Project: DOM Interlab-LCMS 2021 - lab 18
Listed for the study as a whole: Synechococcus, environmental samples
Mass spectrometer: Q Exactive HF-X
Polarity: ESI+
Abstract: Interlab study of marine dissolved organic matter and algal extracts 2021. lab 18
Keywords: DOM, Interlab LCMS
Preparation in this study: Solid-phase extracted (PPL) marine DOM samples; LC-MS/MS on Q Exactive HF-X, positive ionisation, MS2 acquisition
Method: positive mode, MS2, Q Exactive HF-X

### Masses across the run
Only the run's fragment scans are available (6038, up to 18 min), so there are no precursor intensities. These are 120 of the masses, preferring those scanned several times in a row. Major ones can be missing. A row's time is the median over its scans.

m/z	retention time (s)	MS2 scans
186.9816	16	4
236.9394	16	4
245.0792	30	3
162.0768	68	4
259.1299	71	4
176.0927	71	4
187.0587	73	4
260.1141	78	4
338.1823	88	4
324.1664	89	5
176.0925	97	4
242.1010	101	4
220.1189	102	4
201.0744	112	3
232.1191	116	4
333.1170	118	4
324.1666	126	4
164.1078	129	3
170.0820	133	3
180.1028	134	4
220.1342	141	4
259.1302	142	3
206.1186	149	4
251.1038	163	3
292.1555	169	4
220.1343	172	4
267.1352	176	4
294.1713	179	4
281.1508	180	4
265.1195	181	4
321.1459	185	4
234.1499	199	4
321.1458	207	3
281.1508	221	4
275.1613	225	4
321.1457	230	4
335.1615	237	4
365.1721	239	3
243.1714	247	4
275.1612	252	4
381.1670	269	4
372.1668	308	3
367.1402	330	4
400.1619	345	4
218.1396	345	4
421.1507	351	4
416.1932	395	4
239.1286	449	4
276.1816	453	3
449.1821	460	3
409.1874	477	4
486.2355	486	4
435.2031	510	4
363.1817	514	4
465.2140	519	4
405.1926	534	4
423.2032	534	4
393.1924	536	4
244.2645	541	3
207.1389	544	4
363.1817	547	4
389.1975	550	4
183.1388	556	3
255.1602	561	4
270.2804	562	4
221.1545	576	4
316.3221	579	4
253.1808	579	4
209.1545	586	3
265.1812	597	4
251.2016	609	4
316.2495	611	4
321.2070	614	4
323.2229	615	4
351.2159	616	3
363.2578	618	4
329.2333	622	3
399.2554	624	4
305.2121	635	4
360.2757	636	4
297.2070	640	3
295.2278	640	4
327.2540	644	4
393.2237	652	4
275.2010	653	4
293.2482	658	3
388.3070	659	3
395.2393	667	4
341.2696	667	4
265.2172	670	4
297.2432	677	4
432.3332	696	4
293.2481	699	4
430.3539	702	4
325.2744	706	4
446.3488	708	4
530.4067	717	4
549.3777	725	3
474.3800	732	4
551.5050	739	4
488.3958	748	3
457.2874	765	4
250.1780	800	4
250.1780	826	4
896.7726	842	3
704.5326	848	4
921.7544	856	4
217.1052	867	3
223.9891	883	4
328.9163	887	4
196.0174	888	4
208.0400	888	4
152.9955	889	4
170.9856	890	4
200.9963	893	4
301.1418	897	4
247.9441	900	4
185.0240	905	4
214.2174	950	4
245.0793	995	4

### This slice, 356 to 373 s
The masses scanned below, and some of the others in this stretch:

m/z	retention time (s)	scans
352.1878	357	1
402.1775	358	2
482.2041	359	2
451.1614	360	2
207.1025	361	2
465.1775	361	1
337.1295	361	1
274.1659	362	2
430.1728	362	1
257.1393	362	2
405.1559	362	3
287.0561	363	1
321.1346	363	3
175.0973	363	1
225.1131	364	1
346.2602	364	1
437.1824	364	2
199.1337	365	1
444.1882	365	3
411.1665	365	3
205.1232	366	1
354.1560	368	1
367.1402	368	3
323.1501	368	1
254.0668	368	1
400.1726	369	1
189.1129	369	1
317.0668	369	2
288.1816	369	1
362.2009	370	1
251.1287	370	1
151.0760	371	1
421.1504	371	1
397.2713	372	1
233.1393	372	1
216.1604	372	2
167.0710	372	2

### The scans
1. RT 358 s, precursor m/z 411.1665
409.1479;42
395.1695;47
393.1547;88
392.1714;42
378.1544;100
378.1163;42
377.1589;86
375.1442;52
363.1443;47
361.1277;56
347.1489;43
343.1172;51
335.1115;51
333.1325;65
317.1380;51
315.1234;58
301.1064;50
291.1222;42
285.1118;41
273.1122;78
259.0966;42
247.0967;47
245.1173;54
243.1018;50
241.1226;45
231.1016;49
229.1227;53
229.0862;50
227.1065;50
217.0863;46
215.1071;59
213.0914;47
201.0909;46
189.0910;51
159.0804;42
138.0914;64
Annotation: Ion C20H27O9+, likely [M+H]+ of C20H26O9; structure open.
Peak assignments: 393.1547 C20H25O8+ (loss of H2O) | 375.1442 C20H23O7+ (loss of 2 H2O) | 363.1443 C19H23O7+ (loss of CH4O2) | 361.1277 C19H21O7+ | 347.1489 C19H23O6+ (loss of CH2O2 + H2O) | 343.1172 C19H19O6+ | 335.1115 C17H19O7+ (loss of C3H8O2) | 333.1325 C18H21O6+ (loss of C2H6O3) | 317.1380 C18H21O5+ (loss of C2H6O4) | 315.1234 C18H19O5+ | 301.1064 C17H17O5+ | 291.1222 C16H19O5+ | 285.1118 C17H17O4+ | 273.1122 C16H17O4+ | 259.0966 C15H15O4+ | 247.0967 C14H15O4+ | 245.1173 C15H17O3+ | 243.1018 C15H15O3+ | 241.1226 C16H17O2+ | 231.1016 C14H15O3+ | 229.1227 C15H17O2+ | 229.0862 C14H13O3+ | 227.1065 C15H15O2+ | 217.0863 C13H13O3+ | 215.1071 C14H15O2+ | 213.0914 C14H13O2+ | 201.0909 C13H13O2+ | 189.0910 C12H13O2+ | 159.0804 C11H11O+

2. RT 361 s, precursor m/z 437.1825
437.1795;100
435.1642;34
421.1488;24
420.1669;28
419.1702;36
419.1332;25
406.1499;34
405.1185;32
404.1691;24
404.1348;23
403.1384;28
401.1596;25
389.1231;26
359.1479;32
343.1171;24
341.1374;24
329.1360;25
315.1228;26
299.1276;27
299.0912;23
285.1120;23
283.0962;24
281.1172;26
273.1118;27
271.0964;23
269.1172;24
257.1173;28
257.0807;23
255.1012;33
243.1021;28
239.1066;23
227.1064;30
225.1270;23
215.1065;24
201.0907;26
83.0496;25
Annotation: Tentative composition C22H29O9+.
Peak assignments: 437.1795 C22H29O9+ (precursor) | 421.1488 C21H25O9+ (loss of CH4) | 419.1702 C22H27O8+ (loss of H2O) | 403.1384 C21H23O8+ | 401.1596 C22H25O7+ (loss of 2 H2O) | 389.1231 C20H21O8+ | 359.1479 C20H23O6+ (loss of C2H6O3) | 343.1171 C19H19O6+ | 341.1374 C20H21O5+ | 315.1228 C18H19O5+ | 299.1276 C18H19O4+ | 285.1120 C17H17O4+ | 273.1118 C16H17O4+ | 271.0964 C16H15O4+ | 269.1172 C17H17O3+ | 257.1173 C16H17O3+ | 257.0807 C15H13O4+ | 255.1012 C16H15O3+ | 243.1021 C15H15O3+ | 239.1066 C16H15O2+ | 227.1064 C15H15O2+ | 225.1270 C16H17O+ | 215.1065 C14H15O2+ | 201.0907 C13H13O2+ | 83.0496 C5H7O+

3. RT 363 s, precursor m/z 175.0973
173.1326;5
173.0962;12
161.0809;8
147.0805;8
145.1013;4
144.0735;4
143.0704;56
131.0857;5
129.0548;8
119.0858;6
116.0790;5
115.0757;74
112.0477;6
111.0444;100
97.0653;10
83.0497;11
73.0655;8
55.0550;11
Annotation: Likely Dimethyl adipate, COC(=O)CCCCC(=O)OC (C8H14O4, [M+H]+). Class: Fatty Acyls.
Peak assignments: 161.0809 C7H13O4+ (loss of CH2) | 143.0704 C7H11O3+ (loss of CH4O) | 129.0548 C6H9O3+ (loss of C2H6O) | 115.0757 C6H11O2+ from *CCCCC(=O)OC | 111.0444 C6H7O2+ | 97.0653 C6H9O+ (loss of C2H6O3) | 83.0497 C5H7O+ (loss of C3H8O3) | 73.0655 C4H9O+ | 55.0550 C4H7+
Structure candidates for C8H14O4 [M+H]+, most likely first: 0.74 Dimethyl adipate, COC(=O)CCCCC(=O)OC | 0.26 not listed

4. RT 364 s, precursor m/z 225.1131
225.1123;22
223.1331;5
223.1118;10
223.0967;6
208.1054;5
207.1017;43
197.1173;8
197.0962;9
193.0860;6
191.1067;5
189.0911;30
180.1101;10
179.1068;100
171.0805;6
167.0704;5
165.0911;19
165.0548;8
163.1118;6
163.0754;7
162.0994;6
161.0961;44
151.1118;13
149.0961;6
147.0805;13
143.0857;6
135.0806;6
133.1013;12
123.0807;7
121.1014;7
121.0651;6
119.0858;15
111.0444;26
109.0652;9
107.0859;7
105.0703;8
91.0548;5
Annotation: Ion formula C12H17O4+; adduct and structure open.
Peak assignments: 225.1123 C12H17O4+ (precursor) | 207.1017 C12H15O3+ (loss of H2O) | 197.1173 C11H17O3+ (loss of CO) | 193.0860 C11H13O3+ (loss of CH4O) | 189.0911 C12H13O2+ (loss of 2 H2O) | 179.1068 C11H15O2+ (loss of CH2O2) | 171.0805 C12H11O+ (loss of 3 H2O) | 167.0704 C9H11O3+ (loss of C3H6O) | 165.0911 C10H13O2+ (loss of C2H4O2) | 165.0548 C9H9O3+ (loss of C3H8O) | 163.1118 C11H15O+ (loss of CH2O3) | 163.0754 C10H11O2+ (loss of C2H6O2) | 161.0961 C11H13O+ (loss of CH2O2 + H2O) | 151.1118 C10H15O+ (loss of C2H2O3) | 149.0961 C10H13O+ (loss of C2H4O3) | 147.0805 C10H11O+ (loss of C2H6O3) | 143.0857 C11H11+ | 135.0806 C9H11O+ (loss of C3H6O3) | 133.1013 C10H13+ (loss of C2H4O4) | 123.0807 C8H11O+ | 121.1014 C9H13+ | 121.0651 C8H9O+ | 119.0858 C9H11+ | 111.0444 C6H7O2+ | 109.0652 C7H9O+ | 107.0859 C8H11+ | 105.0703 C8H9+ | 91.0548 C7H7+

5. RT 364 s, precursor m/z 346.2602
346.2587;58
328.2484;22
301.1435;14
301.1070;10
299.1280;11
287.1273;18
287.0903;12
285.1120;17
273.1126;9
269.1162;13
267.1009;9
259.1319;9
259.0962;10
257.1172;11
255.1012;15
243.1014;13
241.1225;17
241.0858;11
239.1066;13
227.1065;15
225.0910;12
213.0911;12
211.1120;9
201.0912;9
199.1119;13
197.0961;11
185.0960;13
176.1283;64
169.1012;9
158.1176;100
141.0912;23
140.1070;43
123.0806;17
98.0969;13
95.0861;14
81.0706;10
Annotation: Ion C18H36NO5+, likely [M+H]+ of C18H35NO5; structure open.
Peak assignments: 346.2587 C18H36NO5+ (precursor) | 328.2484 C18H34NO4+ (loss of H2O) | 185.0960 C13H13O+ | 176.1283 C8H18NO3+ | 169.1012 C13H13+ | 158.1176 C8H16NO2+ | 141.0912 C8H13O2+ | 140.1070 C8H14NO+ | 123.0806 C8H11O+ | 98.0969 C6H12N+ | 95.0861 C7H11+ | 81.0706 C6H9+

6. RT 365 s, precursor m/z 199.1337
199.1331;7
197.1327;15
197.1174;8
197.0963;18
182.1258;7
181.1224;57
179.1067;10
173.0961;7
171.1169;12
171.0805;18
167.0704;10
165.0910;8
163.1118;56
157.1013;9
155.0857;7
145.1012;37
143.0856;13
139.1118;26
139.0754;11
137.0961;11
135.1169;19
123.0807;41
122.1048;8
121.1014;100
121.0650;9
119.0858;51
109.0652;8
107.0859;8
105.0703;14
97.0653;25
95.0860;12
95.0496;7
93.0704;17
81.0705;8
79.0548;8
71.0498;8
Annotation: Ion formula C11H19O3+; adduct and structure open.
Peak assignments: 199.1331 C11H19O3+ (precursor) | 181.1224 C11H17O2+ (loss of H2O) | 165.0910 C10H13O2+ | 163.1118 C11H15O+ (loss of 2 H2O) | 145.1012 C11H13+ (loss of 3 H2O) | 139.1118 C9H15O+ (loss of C2H4O2) | 139.0754 C8H11O2+ (loss of C3H8O) | 137.0961 C9H13O+ (loss of C2H6O2) | 135.1169 C10H15+ (loss of CH2O2 + H2O) | 123.0807 C8H11O+ (loss of C3H8O2) | 121.1014 C9H13+ (loss of C2H6O3) | 121.0650 C8H9O+ | 119.0858 C9H11+ | 109.0652 C7H9O+ (loss of C4H10O2) | 107.0859 C8H11+ (loss of C3H8O3) | 105.0703 C8H9+ | 97.0653 C6H9O+ | 95.0860 C7H11+ | 95.0496 C6H7O+ | 93.0704 C7H9+ | 81.0705 C6H9+ | 79.0548 C6H7+ | 71.0498 C4H7O+

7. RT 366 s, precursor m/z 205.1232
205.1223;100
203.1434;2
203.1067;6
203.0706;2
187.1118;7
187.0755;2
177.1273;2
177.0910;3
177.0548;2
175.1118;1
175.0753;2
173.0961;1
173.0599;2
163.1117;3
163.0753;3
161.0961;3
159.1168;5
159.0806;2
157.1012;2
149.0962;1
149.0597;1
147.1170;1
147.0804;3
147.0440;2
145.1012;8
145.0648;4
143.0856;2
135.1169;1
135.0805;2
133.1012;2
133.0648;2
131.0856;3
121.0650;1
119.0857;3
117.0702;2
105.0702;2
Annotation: Ion formula C13H17O2+; adduct and structure open.
Peak assignments: 205.1223 C13H17O2+ (precursor) | 187.1118 C13H15O+ (loss of H2O) | 177.1273 C12H17O+ (loss of CO) | 177.0910 C11H13O2+ (loss of C2H4) | 175.1118 C12H15O+ (loss of CH2O) | 175.0753 C11H11O2+ (loss of C2H6) | 173.0961 C12H13O+ (loss of CH4O) | 163.1117 C11H15O+ (loss of C2H2O) | 163.0753 C10H11O2+ (loss of C3H6) | 161.0961 C11H13O+ (loss of C2H4O) | 159.1168 C12H15+ (loss of CH2O2) | 159.0806 C11H11O+ (loss of C2H6O) | 157.1012 C12H13+ (loss of CH4O2) | 149.0962 C10H13O+ (loss of C3H4O) | 149.0597 C9H9O2+ (loss of C4H8) | 147.1170 C11H15+ (loss of C2H2O2) | 147.0804 C10H11O+ (loss of C3H6O) | 147.0440 C9H7O2+ (loss of C4H10) | 145.1012 C11H13+ (loss of C2H4O2) | 145.0648 C10H9O+ (loss of C3H8O) | 143.0856 C11H11+ (loss of C2H6O2) | 135.1169 C10H15+ (loss of C3H2O2) | 135.0805 C9H11O+ (loss of C4H6O) | 133.1012 C10H13+ (loss of C3H4O2) | 133.0648 C9H9O+ (loss of C4H8O) | 131.0856 C10H11+ (loss of C3H6O2) | 121.0650 C8H9O+ (loss of C5H8O) | 119.0857 C9H11+ (loss of C4H6O2) | 117.0702 C9H9+ (loss of C4H8O2) | 105.0702 C8H9+

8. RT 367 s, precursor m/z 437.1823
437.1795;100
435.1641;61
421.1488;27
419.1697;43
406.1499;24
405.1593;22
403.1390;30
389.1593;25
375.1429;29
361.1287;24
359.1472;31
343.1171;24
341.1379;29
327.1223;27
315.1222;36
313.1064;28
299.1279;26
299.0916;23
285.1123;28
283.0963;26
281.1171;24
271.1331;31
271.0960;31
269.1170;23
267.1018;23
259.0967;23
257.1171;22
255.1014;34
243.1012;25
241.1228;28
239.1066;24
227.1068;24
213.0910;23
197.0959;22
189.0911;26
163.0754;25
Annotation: Tentative composition C22H29O9+.
Peak assignments: 437.1795 C22H29O9+ (precursor) | 421.1488 C21H25O9+ (loss of CH4) | 419.1697 C22H27O8+ (loss of H2O) | 403.1390 C21H23O8+ | 389.1593 C21H25O7+ (loss of CH4O2) | 375.1429 C20H23O7+ (loss of C2H6O2) | 361.1287 C19H21O7+ (loss of C3H8O2) | 343.1171 C19H19O6+ | 341.1379 C20H21O5+ | 327.1223 C19H19O5+ | 315.1222 C18H19O5+ | 299.1279 C18H19O4+ | 285.1123 C17H17O4+ | 271.1331 C17H19O3+ | 271.0960 C16H15O4+ | 269.1170 C17H17O3+ | 259.0967 C15H15O4+ | 257.1171 C16H17O3+ | 255.1014 C16H15O3+ | 243.1012 C15H15O3+ | 241.1228 C16H17O2+ | 239.1066 C16H15O2+ | 227.1068 C15H15O2+ | 213.0910 C14H13O2+ | 197.0959 C14H13O+ | 189.0911 C12H13O2+ | 163.0754 C10H11O2+

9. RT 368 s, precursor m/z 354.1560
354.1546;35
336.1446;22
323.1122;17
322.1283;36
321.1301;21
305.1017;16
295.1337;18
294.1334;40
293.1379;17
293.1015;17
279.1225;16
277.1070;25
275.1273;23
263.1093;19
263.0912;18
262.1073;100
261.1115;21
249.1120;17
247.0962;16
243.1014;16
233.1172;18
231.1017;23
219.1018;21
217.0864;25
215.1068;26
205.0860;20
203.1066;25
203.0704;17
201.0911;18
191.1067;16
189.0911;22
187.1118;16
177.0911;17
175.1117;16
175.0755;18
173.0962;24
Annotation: Ion formula C17H24NO7+; adduct and structure open.
Peak assignments: 354.1546 C17H24NO7+ (precursor) | 336.1446 C17H22NO6+ (loss of H2O) | 323.1122 C16H19O7+ (loss of CH5N) | 322.1283 C16H20NO6+ (loss of CH4O) | 305.1017 C16H17O6+ | 294.1334 C15H20NO5+ (loss of C2H4O2) | 293.1379 C16H21O5+ (loss of CH3NO2) | 293.1015 C15H17O6+ (loss of C2H7NO) | 279.1225 C15H19O5+ (loss of C2H5NO2) | 277.1070 C15H17O5+ (loss of C2H7NO2) | 275.1273 C16H19O4+ (loss of CH5NO3) | 263.0912 C14H15O5+ (loss of C3H9NO2) | 262.1073 C14H16NO4+ (loss of C3H8O3) | 261.1115 C15H17O4+ (loss of C2H7NO3) | 249.1120 C14H17O4+ | 247.0962 C14H15O4+ | 243.1014 C15H15O3+ | 233.1172 C14H17O3+ | 231.1017 C14H15O3+ | 219.1018 C13H15O3+ | 217.0864 C13H13O3+ | 215.1068 C14H15O2+ | 205.0860 C12H13O3+ | 203.1066 C13H15O2+ | 203.0704 C12H11O3+ | 201.0911 C13H13O2+ | 191.1067 C12H15O2+ | 189.0911 C12H13O2+ | 187.1118 C13H15O+ | 177.0911 C11H13O2+ | 175.1117 C12H15O+ | 175.0755 C11H11O2+ | 173.0962 C12H13O+

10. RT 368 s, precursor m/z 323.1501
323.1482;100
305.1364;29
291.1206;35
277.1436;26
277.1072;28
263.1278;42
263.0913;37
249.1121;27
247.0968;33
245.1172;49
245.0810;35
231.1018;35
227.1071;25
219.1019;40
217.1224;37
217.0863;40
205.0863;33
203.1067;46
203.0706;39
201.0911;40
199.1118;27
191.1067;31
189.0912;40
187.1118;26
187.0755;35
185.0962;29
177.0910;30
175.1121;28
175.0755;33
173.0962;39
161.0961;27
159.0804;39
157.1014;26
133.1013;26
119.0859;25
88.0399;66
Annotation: Ion C17H23O6+, likely [M+H]+ of C17H22O6; structure open.
Peak assignments: 323.1482 C17H23O6+ (precursor) | 277.1436 C16H21O4+ (loss of CH2O2) | 277.1072 C15H17O5+ (loss of C2H6O) | 263.1278 C15H19O4+ (loss of C2H4O2) | 263.0913 C14H15O5+ (loss of C3H8O) | 249.1121 C14H17O4+ (loss of C3H6O2) | 247.0968 C14H15O4+ (loss of C3H8O2) | 245.1172 C15H17O3+ (loss of C2H6O3) | 245.0810 C14H13O4+ | 231.1018 C14H15O3+ (loss of C3H8O3) | 227.1071 C15H15O2+ | 219.1019 C13H15O3+ | 217.1224 C14H17O2+ | 217.0863 C13H13O3+ | 205.0863 C12H13O3+ | 203.1067 C13H15O2+ | 203.0706 C12H11O3+ | 201.0911 C13H13O2+ | 199.1118 C14H15O+ | 191.1067 C12H15O2+ | 189.0912 C12H13O2+ | 187.1118 C13H15O+ | 187.0755 C12H11O2+ | 185.0962 C13H13O+ | 177.0910 C11H13O2+ | 175.1121 C12H15O+ | 175.0755 C11H11O2+ | 173.0962 C12H13O+ | 161.0961 C11H13O+ | 159.0804 C11H11O+ | 157.1014 C12H13+ | 133.1013 C10H13+ | 119.0859 C9H11+

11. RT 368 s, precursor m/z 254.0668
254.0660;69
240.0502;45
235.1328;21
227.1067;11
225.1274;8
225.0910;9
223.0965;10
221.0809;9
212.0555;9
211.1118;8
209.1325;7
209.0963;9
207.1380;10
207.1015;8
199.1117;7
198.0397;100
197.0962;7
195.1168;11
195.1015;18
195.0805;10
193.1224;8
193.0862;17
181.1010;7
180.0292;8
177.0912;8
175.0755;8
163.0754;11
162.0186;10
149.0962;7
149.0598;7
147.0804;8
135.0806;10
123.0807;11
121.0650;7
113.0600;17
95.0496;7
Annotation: Ion C11H12NO6+, likely [M+H]+ of C11H11NO6; structure open.
Peak assignments: 254.0660 C11H12NO6+ (precursor) | 240.0502 C10H10NO6+ (loss of CH2) | 212.0555 C9H10NO5+ (loss of C2H2O) | 198.0397 C8H8NO5+ (loss of C3H4O) | 180.0292 C8H6NO4+ (loss of C3H6O2) | 163.0754 C10H11O2+ (loss of CHNO4) | 149.0598 C9H9O2+ | 147.0804 C10H11O+ | 135.0806 C9H11O+ | 123.0807 C8H11O+ | 121.0650 C8H9O+ | 113.0600 C6H9O2+ | 95.0496 C6H7O+

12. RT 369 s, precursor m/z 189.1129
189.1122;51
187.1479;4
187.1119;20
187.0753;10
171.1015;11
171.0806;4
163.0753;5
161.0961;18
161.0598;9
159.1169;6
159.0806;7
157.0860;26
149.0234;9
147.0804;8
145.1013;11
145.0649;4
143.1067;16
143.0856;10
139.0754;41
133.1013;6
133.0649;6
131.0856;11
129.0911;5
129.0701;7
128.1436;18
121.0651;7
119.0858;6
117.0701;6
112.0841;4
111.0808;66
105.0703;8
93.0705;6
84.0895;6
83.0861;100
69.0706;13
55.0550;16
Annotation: Ion C9H17O4+, likely [M+H]+ of C9H16O4; structure open.
Peak assignments: 189.1122 C9H17O4+ (precursor) | 171.1015 C9H15O3+ (loss of H2O) | 157.0860 C8H13O3+ (loss of CH4O) | 143.1067 C8H15O2+ (loss of CH2O2) | 139.0754 C8H11O2+ | 129.0911 C7H13O2+ (loss of C2H4O2) | 121.0651 C8H9O+ | 117.0701 C9H9+ | 111.0808 C7H11O+ (loss of C2H6O3) | 105.0703 C8H9+ | 93.0705 C7H9+ | 83.0861 C6H11+ | 69.0706 C5H9+ | 55.0550 C4H7+
Structure candidates for C9H16O4 [M+H]+, most likely first: 0.08 Suberic acid monomethyl ester, COC(=O)CCCCCCC(=O)O | 0.04 Azelaic acid, O=C(O)CCCCCCCC(=O)O | 0.88 not listed

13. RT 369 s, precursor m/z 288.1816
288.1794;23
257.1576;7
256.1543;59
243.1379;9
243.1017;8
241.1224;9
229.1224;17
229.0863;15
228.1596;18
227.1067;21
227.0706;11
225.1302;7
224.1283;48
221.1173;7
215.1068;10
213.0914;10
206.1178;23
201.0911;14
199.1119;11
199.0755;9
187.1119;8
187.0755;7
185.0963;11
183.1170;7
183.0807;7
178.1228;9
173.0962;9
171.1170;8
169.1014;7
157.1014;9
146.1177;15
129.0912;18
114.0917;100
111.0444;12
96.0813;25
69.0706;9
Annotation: Ion C14H26NO5+, likely [M+H]+ of C14H25NO5; structure open.
Peak assignments: 288.1794 C14H26NO5+ (precursor) | 256.1543 C13H22NO4+ (loss of CH4O) | 228.1596 C12H22NO3+ (loss of C2H4O2) | 224.1283 C12H18NO3+ | 221.1173 C13H17O3+ | 206.1178 C12H16NO2+ | 199.1119 C14H15O+ | 187.1119 C13H15O+ | 185.0963 C13H13O+ | 178.1228 C11H16NO+ | 173.0962 C12H13O+ | 171.1170 C13H15+ | 169.1014 C13H13+ | 157.1014 C12H13+ | 146.1177 C7H16NO2+ | 129.0912 C7H13O2+ | 114.0917 C6H12NO+ | 111.0444 C6H7O2+ | 96.0813 C6H10N+ | 69.0706 C5H9+

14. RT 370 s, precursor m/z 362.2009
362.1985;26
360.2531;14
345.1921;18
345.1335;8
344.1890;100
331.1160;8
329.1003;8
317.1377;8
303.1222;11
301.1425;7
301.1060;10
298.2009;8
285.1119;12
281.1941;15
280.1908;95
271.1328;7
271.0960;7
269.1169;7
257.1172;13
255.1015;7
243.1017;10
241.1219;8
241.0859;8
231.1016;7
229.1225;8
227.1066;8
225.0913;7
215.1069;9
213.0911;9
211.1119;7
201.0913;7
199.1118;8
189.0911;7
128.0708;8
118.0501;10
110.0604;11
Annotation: Probably not a sample metabolite as such: calcium adduct ion, CaC17H30N4O2+.

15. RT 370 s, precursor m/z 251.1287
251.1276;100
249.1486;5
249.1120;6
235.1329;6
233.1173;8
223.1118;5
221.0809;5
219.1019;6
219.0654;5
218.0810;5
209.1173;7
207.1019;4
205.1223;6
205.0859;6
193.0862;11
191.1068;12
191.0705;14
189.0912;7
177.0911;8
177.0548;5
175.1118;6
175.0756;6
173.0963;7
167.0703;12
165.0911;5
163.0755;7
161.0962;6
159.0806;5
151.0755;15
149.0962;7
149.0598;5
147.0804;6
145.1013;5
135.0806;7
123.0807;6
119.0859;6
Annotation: Ion C14H19O4+, likely [M+H]+ of C14H18O4; structure open.
Peak assignments: 251.1276 C14H19O4+ (precursor) | 233.1173 C14H17O3+ (loss of H2O) | 221.0809 C12H13O4+ (loss of C2H6) | 219.1019 C13H15O3+ (loss of CH4O) | 209.1173 C12H17O3+ (loss of C2H2O) | 207.1019 C12H15O3+ (loss of C2H4O) | 205.1223 C13H17O2+ (loss of CH2O2) | 205.0859 C12H13O3+ (loss of C2H6O) | 193.0862 C11H13O3+ (loss of C3H6O) | 191.1068 C12H15O2+ (loss of C2H4O2) | 191.0705 C11H11O3+ (loss of C3H8O) | 189.0912 C12H13O2+ (loss of C2H6O2) | 177.0911 C11H13O2+ (loss of C3H6O2) | 177.0548 C10H9O3+ (loss of C4H10O) | 175.1118 C12H15O+ (loss of C2H4O3) | 175.0756 C11H11O2+ (loss of C3H8O2) | 173.0963 C12H13O+ (loss of C2H6O3) | 167.0703 C9H11O3+ (loss of C5H8O) | 165.0911 C10H13O2+ (loss of C4H6O2) | 163.0755 C10H11O2+ (loss of C4H8O2) | 161.0962 C11H13O+ (loss of C3H6O3) | 159.0806 C11H11O+ (loss of C3H8O3) | 151.0755 C9H11O2+ | 149.0962 C10H13O+ | 149.0598 C9H9O2+ | 147.0804 C10H11O+ | 145.1013 C11H13+ | 135.0806 C9H11O+ | 123.0807 C8H11O+ | 119.0859 C9H11+

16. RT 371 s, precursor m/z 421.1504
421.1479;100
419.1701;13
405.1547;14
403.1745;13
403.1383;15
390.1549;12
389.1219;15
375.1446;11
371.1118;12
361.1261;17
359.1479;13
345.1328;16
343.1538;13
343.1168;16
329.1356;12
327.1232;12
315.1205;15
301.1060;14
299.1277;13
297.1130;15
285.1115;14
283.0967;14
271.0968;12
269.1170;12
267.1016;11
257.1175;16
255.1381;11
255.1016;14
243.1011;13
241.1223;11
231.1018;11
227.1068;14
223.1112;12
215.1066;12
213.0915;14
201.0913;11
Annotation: Ion C21H25O9+, likely [M+H]+ of C21H24O9; structure open.
Peak assignments: 421.1479 C21H25O9+ (precursor) | 403.1383 C21H23O8+ (loss of H2O) | 389.1219 C20H21O8+ (loss of CH4O) | 375.1446 C20H23O7+ (loss of CH2O2) | 371.1118 C20H19O7+ | 359.1479 C20H23O6+ (loss of CH2O3) | 345.1328 C19H21O6+ (loss of C2H4O3) | 343.1538 C20H23O5+ (loss of CH2O4) | 343.1168 C19H19O6+ (loss of C2H6O3) | 327.1232 C19H19O5+ (loss of C2H6O4) | 301.1060 C17H17O5+ | 299.1277 C18H19O4+ | 297.1130 C18H17O4+ | 285.1115 C17H17O4+ | 283.0967 C17H15O4+ | 271.0968 C16H15O4+ | 269.1170 C17H17O3+ | 267.1016 C17H15O3+ | 257.1175 C16H17O3+ | 255.1381 C17H19O2+ | 255.1016 C16H15O3+ | 243.1011 C15H15O3+ | 241.1223 C16H17O2+ | 231.1018 C14H15O3+ | 227.1068 C15H15O2+ | 223.1112 C16H15O+ | 215.1066 C14H15O2+ | 213.0915 C14H13O2+ | 201.0913 C13H13O2+

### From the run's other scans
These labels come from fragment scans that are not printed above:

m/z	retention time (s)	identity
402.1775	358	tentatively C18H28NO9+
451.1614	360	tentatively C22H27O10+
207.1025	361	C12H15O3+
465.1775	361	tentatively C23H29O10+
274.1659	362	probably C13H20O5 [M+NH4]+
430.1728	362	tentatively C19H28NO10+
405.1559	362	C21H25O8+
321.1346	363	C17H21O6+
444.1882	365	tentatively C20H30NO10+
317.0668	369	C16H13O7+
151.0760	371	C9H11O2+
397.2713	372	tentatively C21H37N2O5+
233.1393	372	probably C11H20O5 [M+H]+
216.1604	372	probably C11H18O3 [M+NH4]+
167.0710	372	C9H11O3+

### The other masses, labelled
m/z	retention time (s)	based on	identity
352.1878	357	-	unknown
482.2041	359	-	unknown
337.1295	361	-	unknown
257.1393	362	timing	probably [M+H]+ of the molecule that gives 274.1659 (C13H20O5)
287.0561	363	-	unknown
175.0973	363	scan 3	likely Dimethyl adipate, C8H14O4 [M+H]+, usually a lab contaminant
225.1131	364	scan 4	C12H17O4+
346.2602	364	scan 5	probably C18H35NO5 [M+H]+
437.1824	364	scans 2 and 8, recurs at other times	tentatively C22H29O9+ (perhaps background, or a peak's tail)
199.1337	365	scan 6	C11H19O3+
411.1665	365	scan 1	probably C20H26O9 [M+H]+
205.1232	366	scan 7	C13H17O2+
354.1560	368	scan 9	C17H24NO7+
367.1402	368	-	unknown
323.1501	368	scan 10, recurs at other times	probably C17H22O6 [M+H]+ (perhaps background, or a peak's tail)
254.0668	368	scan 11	probably C11H11NO6 [M+H]+
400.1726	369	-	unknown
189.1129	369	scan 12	probably C9H16O4 [M+H]+
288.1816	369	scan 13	probably C14H25NO5 [M+H]+
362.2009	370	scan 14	probably a calcium adduct ion
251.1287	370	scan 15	probably C14H18O4 [M+H]+
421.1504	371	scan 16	probably C21H24O9 [M+H]+

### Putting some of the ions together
- At 362 s, 2 masses probably come from one molecule, C13H20O5: 274.1659 [M+NH4]+ and 257.1393 [M+H]+.